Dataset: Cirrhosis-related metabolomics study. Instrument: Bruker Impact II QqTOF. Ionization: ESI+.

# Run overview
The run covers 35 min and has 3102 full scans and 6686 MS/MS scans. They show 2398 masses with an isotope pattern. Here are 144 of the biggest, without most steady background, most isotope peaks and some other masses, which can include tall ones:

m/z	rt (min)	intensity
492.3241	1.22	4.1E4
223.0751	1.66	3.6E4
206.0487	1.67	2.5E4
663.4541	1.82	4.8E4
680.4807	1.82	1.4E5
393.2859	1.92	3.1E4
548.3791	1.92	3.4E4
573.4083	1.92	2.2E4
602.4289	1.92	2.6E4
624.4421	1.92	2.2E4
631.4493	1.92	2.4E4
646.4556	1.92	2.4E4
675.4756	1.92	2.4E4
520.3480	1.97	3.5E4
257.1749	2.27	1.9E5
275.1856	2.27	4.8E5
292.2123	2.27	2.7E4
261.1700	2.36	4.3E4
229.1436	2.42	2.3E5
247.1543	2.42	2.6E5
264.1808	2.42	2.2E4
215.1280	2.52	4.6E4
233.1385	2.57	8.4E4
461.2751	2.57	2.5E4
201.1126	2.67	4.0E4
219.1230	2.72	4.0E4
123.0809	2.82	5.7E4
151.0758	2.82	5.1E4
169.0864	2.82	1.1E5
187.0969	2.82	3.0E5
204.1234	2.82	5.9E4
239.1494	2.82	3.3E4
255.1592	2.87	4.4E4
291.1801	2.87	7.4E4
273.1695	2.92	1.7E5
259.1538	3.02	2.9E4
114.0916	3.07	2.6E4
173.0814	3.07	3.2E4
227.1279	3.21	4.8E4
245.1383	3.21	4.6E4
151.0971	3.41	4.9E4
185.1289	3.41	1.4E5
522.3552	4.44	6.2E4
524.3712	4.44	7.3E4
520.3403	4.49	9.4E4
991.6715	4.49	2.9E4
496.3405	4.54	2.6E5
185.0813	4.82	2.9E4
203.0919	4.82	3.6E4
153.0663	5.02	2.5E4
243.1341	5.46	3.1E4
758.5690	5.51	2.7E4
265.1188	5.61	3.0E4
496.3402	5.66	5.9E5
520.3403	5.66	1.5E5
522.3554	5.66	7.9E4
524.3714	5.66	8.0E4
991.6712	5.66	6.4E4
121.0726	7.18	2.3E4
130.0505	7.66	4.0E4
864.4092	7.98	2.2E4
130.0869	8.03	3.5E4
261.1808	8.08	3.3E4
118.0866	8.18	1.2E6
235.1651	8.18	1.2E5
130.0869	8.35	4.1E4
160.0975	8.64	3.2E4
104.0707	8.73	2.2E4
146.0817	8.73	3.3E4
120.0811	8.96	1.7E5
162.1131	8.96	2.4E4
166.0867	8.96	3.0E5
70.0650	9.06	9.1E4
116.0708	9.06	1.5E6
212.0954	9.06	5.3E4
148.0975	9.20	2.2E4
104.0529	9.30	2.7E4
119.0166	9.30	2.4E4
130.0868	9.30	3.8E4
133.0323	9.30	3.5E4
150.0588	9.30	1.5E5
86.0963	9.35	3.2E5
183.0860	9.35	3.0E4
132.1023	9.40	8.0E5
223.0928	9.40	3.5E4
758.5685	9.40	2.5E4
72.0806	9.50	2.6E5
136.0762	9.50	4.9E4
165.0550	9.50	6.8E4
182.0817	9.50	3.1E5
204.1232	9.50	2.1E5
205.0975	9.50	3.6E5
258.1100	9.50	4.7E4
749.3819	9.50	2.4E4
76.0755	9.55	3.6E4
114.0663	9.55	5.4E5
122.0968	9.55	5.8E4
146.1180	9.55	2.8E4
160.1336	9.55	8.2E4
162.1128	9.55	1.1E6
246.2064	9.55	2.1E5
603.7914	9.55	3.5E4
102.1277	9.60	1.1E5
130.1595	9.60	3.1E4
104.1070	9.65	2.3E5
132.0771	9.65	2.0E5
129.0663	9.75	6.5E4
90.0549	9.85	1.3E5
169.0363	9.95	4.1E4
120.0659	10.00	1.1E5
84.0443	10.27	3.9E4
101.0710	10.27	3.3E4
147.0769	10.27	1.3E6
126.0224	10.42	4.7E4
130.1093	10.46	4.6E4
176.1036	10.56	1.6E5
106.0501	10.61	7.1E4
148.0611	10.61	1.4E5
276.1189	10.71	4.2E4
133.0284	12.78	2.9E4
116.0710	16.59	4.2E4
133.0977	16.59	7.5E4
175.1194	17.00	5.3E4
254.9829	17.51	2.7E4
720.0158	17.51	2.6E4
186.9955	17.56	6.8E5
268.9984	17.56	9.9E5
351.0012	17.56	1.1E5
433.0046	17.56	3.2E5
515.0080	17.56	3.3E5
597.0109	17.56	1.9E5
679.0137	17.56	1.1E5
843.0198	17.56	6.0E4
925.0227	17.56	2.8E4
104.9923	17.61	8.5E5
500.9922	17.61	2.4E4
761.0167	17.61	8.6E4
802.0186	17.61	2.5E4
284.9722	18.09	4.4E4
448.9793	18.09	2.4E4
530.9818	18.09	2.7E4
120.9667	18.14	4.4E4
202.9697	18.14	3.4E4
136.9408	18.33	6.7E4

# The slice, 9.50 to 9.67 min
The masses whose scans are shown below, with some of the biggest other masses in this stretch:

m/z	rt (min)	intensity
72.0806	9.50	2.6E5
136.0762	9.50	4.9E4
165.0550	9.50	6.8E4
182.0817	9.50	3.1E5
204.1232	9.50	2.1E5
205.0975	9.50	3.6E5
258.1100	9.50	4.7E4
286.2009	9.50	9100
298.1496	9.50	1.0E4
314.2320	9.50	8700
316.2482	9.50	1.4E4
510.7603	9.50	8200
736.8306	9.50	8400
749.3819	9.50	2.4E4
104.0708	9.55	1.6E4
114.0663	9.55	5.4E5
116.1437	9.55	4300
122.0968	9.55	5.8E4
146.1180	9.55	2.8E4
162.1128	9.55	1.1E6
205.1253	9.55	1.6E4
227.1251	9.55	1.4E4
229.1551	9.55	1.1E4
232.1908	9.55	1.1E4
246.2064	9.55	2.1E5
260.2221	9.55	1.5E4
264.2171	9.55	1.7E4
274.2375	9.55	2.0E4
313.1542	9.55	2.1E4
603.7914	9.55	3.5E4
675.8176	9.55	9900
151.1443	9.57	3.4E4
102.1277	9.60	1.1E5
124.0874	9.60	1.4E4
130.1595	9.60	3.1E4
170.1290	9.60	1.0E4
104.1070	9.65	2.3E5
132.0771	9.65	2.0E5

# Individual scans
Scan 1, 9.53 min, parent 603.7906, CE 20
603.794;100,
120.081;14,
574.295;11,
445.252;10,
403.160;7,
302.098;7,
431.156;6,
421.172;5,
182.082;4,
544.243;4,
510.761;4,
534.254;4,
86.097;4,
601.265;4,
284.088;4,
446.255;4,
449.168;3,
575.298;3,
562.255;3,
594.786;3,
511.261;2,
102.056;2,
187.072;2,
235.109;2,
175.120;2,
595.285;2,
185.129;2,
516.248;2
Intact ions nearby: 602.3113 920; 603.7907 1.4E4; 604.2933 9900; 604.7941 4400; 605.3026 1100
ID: Fragments with one fitting formula: 102.056 C4H8NO2+, 86.097 C5H12N+. Possible markers: 86.097 (leucine or isoleucine immonium). No formula scored well. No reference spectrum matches.

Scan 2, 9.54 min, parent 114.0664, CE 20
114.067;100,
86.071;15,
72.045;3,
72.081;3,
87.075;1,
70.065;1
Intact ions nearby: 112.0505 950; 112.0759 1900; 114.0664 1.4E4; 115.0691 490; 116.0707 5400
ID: The ion is C4H8N3O+. Possibly formed in the source. (p = 1.00).
Assigned peaks:
114.067 C4H8N3O+ precursor
86.071 C3H8N3+
72.045 C3H6NO+

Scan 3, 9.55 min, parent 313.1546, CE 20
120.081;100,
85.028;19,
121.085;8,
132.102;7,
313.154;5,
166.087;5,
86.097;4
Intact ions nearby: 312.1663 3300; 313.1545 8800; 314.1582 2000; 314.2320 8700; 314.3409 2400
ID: [M+H]+ of C18H20N2O3; probably Phe-Phe, NC(Cc1ccccc1)C(=O)NC(Cc1ccccc1)C(=O)O or a near isomer. (p = 0.89). Class: Carboxylic acids and derivatives.
Assigned peaks:
313.154 C18H21N2O3+ precursor
166.087 C9H12NO2+
132.102 C6H14NO2+
120.081 C8H10N+
86.097 C5H12N+
85.028 C4H5O2+

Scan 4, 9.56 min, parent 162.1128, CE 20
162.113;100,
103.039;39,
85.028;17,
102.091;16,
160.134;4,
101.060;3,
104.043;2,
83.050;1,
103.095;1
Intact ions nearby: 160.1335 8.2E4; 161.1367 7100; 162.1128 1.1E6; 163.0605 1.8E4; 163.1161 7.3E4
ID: The ion is C7H16NO3+. (p = 1.00). Class: Organonitrogen compounds.
Assigned peaks:
162.113 C7H16NO3+ precursor
103.039 C4H7O3+
102.091 C5H12NO+
101.060 C5H9O2+
85.028 C4H5O2+

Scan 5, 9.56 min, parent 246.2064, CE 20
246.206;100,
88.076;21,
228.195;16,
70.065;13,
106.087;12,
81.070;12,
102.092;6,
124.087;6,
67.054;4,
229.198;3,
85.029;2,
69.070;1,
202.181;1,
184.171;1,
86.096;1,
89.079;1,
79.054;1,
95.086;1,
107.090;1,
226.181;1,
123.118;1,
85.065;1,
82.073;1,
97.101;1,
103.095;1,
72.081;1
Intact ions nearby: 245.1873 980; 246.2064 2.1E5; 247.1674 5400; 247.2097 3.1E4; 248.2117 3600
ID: The ion is C13H28NO3+. (p = 0.99).
Assigned peaks:
246.206 C13H28NO3+ precursor
228.195 C13H26NO2+
202.181 C11H24NO2+
184.171 C11H22NO+
106.087 C4H12NO2+
102.092 C5H12NO+
95.086 C7H11+
88.076 C4H10NO+
86.096 C5H12N+
85.029 C4H5O2+
81.070 C6H9+
79.054 C6H7+
70.065 C4H8N+
69.070 C5H9+
67.054 C5H7+

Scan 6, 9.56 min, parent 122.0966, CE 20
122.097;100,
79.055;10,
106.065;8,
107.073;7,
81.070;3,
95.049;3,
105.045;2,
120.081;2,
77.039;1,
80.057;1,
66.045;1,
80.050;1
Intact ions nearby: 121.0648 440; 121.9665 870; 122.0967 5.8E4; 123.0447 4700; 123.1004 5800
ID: The ion is C8H12N+. (p = 0.92).
Assigned peaks:
122.097 C8H12N+ precursor
106.065 C7H8N+
81.070 C6H9+
80.050 C5H6N+
79.055 C6H7+
77.039 C6H5+

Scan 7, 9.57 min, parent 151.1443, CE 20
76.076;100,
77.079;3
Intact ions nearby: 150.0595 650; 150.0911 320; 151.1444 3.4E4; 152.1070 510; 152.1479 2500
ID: The ion is C6H19N2O2+. (p = 1.00).
Assigned peaks:
76.076 C3H10NO+

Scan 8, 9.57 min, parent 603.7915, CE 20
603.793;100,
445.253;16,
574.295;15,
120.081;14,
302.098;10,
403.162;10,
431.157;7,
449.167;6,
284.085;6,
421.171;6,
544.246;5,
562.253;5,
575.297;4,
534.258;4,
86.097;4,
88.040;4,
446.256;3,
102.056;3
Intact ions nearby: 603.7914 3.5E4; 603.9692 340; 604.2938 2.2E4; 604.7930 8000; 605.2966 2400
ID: Fragments with one fitting formula: 102.056 C4H8NO2+, 88.040 C3H6NO2+, 86.097 C5H12N+. Possible markers: 86.097 (leucine or isoleucine immonium). No formula scored well. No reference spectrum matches.

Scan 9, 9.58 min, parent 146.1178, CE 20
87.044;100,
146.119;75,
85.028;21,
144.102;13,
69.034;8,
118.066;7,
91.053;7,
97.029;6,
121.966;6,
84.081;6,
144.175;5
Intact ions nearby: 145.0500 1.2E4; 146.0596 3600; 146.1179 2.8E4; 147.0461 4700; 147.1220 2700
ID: Tentatively Acetylcholine, CC(=O)OCC[N+](C)(C)C (C7H16NO2, [M]+). (p = 0.68).
Possible structures for C7H16NO2 [M]+ (probability):
Acetylcholine, CC(=O)OCC[N+](C)(C)C, p=68%
Deoxycarnitine, C[N+](C)(C)CCCC(=O)O, p=8%
2-formyloxypropyl(trimethyl)azanium, CC(C[N+](C)(C)C)OC=O, p=5%
3-formyloxypropyl(trimethyl)azanium, C[N+](C)(C)CCCOC=O, p=3%
not listed, p=16%
Assigned peaks:
146.119 C7H16NO2+ precursor
87.044 C4H7O2+
84.081 C5H10N+
69.034 C4H5O+

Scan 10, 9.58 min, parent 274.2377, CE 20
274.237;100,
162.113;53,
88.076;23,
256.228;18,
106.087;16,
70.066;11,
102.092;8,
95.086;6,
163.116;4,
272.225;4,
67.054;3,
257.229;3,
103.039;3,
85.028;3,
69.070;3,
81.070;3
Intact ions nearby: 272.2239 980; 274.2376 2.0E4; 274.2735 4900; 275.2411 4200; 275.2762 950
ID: The ion is C15H32NO3+. (p = 0.92).
Assigned peaks:
274.237 C15H32NO3+ precursor
256.228 C15H30NO2+
162.113 C7H16NO3+
106.087 C4H12NO2+
103.039 C4H7O3+
102.092 C5H12NO+
95.086 C7H11+
88.076 C4H10NO+
85.028 C4H5O2+
81.070 C6H9+
70.066 C4H8N+
69.070 C5H9+
67.054 C5H7+

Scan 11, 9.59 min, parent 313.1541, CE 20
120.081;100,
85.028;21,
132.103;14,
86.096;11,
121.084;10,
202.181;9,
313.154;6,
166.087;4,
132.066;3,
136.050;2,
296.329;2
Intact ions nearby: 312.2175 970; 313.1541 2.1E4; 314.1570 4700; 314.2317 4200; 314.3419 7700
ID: [M+H]+ of C18H20N2O3; probably Phe-Phe, NC(Cc1ccccc1)C(=O)NC(Cc1ccccc1)C(=O)O or a near isomer. (p = 0.86). Class: Carboxylic acids and derivatives.
Assigned peaks:
313.154 C18H21N2O3+ precursor
132.103 C6H14NO2+
120.081 C8H10N+
86.096 C5H12N+
85.028 C4H5O2+

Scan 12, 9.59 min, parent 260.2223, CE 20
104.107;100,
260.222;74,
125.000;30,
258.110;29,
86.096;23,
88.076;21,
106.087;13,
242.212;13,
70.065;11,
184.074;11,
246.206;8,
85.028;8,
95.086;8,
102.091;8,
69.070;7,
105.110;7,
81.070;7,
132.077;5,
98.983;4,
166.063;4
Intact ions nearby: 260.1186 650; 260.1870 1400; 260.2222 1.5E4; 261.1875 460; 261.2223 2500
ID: Best ion formula, uncertain: C14H30NO3+. The call may need more than this one scan. (p = 0.69).
Possible structures for C14H29NO3 [M+H]+ (probability):
N,N-bis(2-hydroxyethyl)decanamide, CCCCCCCCCC(=O)N(CCO)CCO, p=48%
not listed, p=52%
Assigned peaks:
260.222 C14H30NO3+ precursor
246.206 C13H28NO3+
242.212 C14H28NO2+
106.087 C4H12NO2+
104.107 C5H14NO+
102.091 C5H12NO+
95.086 C7H11+
88.076 C4H10NO+
86.096 C5H12N+
85.028 C4H5O2+
81.070 C6H9+
70.065 C4H8N+
69.070 C5H9+

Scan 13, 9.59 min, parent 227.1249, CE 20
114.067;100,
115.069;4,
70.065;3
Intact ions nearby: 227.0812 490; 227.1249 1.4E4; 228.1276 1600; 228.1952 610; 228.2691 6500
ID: The ion is C8H15N6O2+. (p = 0.99).
Assigned peaks:
114.067 C4H8N3O+

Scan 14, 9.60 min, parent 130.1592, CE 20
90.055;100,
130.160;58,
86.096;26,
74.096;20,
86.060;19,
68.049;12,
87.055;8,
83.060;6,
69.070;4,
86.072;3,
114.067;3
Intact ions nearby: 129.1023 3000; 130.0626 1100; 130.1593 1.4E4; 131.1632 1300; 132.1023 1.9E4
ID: Best ion formula, uncertain: C8H20N+. Much of the strong signal is not assigned to this ion.

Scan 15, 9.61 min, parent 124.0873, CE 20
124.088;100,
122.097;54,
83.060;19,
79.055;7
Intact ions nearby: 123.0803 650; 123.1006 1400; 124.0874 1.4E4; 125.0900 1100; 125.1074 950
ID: Best ion formula, uncertain: C6H10N3+.

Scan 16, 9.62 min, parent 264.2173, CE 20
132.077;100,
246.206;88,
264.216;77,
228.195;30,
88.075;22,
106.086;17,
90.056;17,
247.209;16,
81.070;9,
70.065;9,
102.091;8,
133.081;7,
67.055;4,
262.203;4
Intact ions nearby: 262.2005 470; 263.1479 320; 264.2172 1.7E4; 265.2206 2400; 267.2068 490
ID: Best ion formula, uncertain: C13H30NO4+. (p = 0.59).
Assigned peaks:
264.216 C13H30NO4+ precursor
246.206 C13H28NO3+
228.195 C13H26NO2+
106.086 C4H12NO2+
102.091 C5H12NO+
90.056 C3H8NO2+
88.075 C4H10NO+
81.070 C6H9+
70.065 C4H8N+
67.055 C5H7+

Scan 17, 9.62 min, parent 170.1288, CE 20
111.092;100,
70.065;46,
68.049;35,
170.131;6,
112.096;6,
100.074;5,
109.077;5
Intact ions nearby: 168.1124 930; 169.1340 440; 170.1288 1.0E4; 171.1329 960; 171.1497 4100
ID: C8H16N3O+; most likely C8H15N3O as [M+H]+. No structure assigned. (p = 0.83).
Assigned peaks:
170.131 C8H16N3O+ precursor
111.092 C6H11N2+
109.077 C6H9N2+
70.065 C4H8N+
68.049 C4H6N+

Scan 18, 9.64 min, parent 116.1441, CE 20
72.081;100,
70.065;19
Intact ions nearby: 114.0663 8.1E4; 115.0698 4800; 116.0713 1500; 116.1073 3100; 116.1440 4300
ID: The ion is C7H18N+. A better scan would help confirm this. (p = 0.98) The spectrum may be mixed.
Possible structures for C7H17N [M+H]+ (probability):
Tuaminoheptane, CCCCCC(C)N, p=28%
Heptylamine, CCCCCCCN, p=14%
3,4-dimethylpentan-1-amine, CC(C)C(C)CCN, p=6%
not listed, p=52%
Assigned peaks:
72.081 C4H10N+

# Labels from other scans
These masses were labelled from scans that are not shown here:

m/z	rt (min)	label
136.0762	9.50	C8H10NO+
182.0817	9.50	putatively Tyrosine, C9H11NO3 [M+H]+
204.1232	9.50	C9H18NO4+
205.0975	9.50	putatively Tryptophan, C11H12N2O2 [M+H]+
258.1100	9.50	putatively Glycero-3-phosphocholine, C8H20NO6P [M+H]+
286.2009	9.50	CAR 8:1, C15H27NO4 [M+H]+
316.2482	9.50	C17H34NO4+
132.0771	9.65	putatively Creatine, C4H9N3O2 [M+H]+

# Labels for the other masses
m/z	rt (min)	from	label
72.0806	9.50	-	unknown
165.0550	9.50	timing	probably [M+H-NH3]+ of the molecule that gives 182.0817 (putatively Tyrosine)
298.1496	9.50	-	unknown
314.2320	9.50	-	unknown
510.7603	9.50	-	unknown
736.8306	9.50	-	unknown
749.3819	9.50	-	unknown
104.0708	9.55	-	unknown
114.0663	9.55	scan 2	C4H8N3O+
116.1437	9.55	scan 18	probably C7H18N+ (the spectrum may be mixed)
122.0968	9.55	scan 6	C8H12N+
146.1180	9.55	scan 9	tentatively Acetylcholine, C7H16NO2 [M]+
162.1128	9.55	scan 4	C7H16NO3+
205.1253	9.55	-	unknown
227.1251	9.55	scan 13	C8H15N6O2+
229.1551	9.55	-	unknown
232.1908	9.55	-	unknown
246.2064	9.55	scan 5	C13H28NO3+
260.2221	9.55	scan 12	tentatively C14H30NO3+
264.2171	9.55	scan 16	tentatively C13H30NO4+
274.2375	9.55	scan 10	C15H32NO3+
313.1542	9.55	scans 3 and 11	likely Phe-Phe or an isomer, C18H20N2O3 [M+H]+
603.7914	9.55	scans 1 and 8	unknown
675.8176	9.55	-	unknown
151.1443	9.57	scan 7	C6H19N2O2+
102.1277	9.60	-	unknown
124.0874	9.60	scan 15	tentatively C6H10N3+
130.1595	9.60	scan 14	tentatively C8H20N+ (the spectrum may be mixed)
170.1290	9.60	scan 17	probably C8H15N3O [M+H]+
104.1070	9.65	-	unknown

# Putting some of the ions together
- At 9.50 min, 2 masses probably come from one molecule, putatively Tyrosine (C9H11NO3): 182.0817 [M+H]+ and 165.0550 [M+H-NH3]+.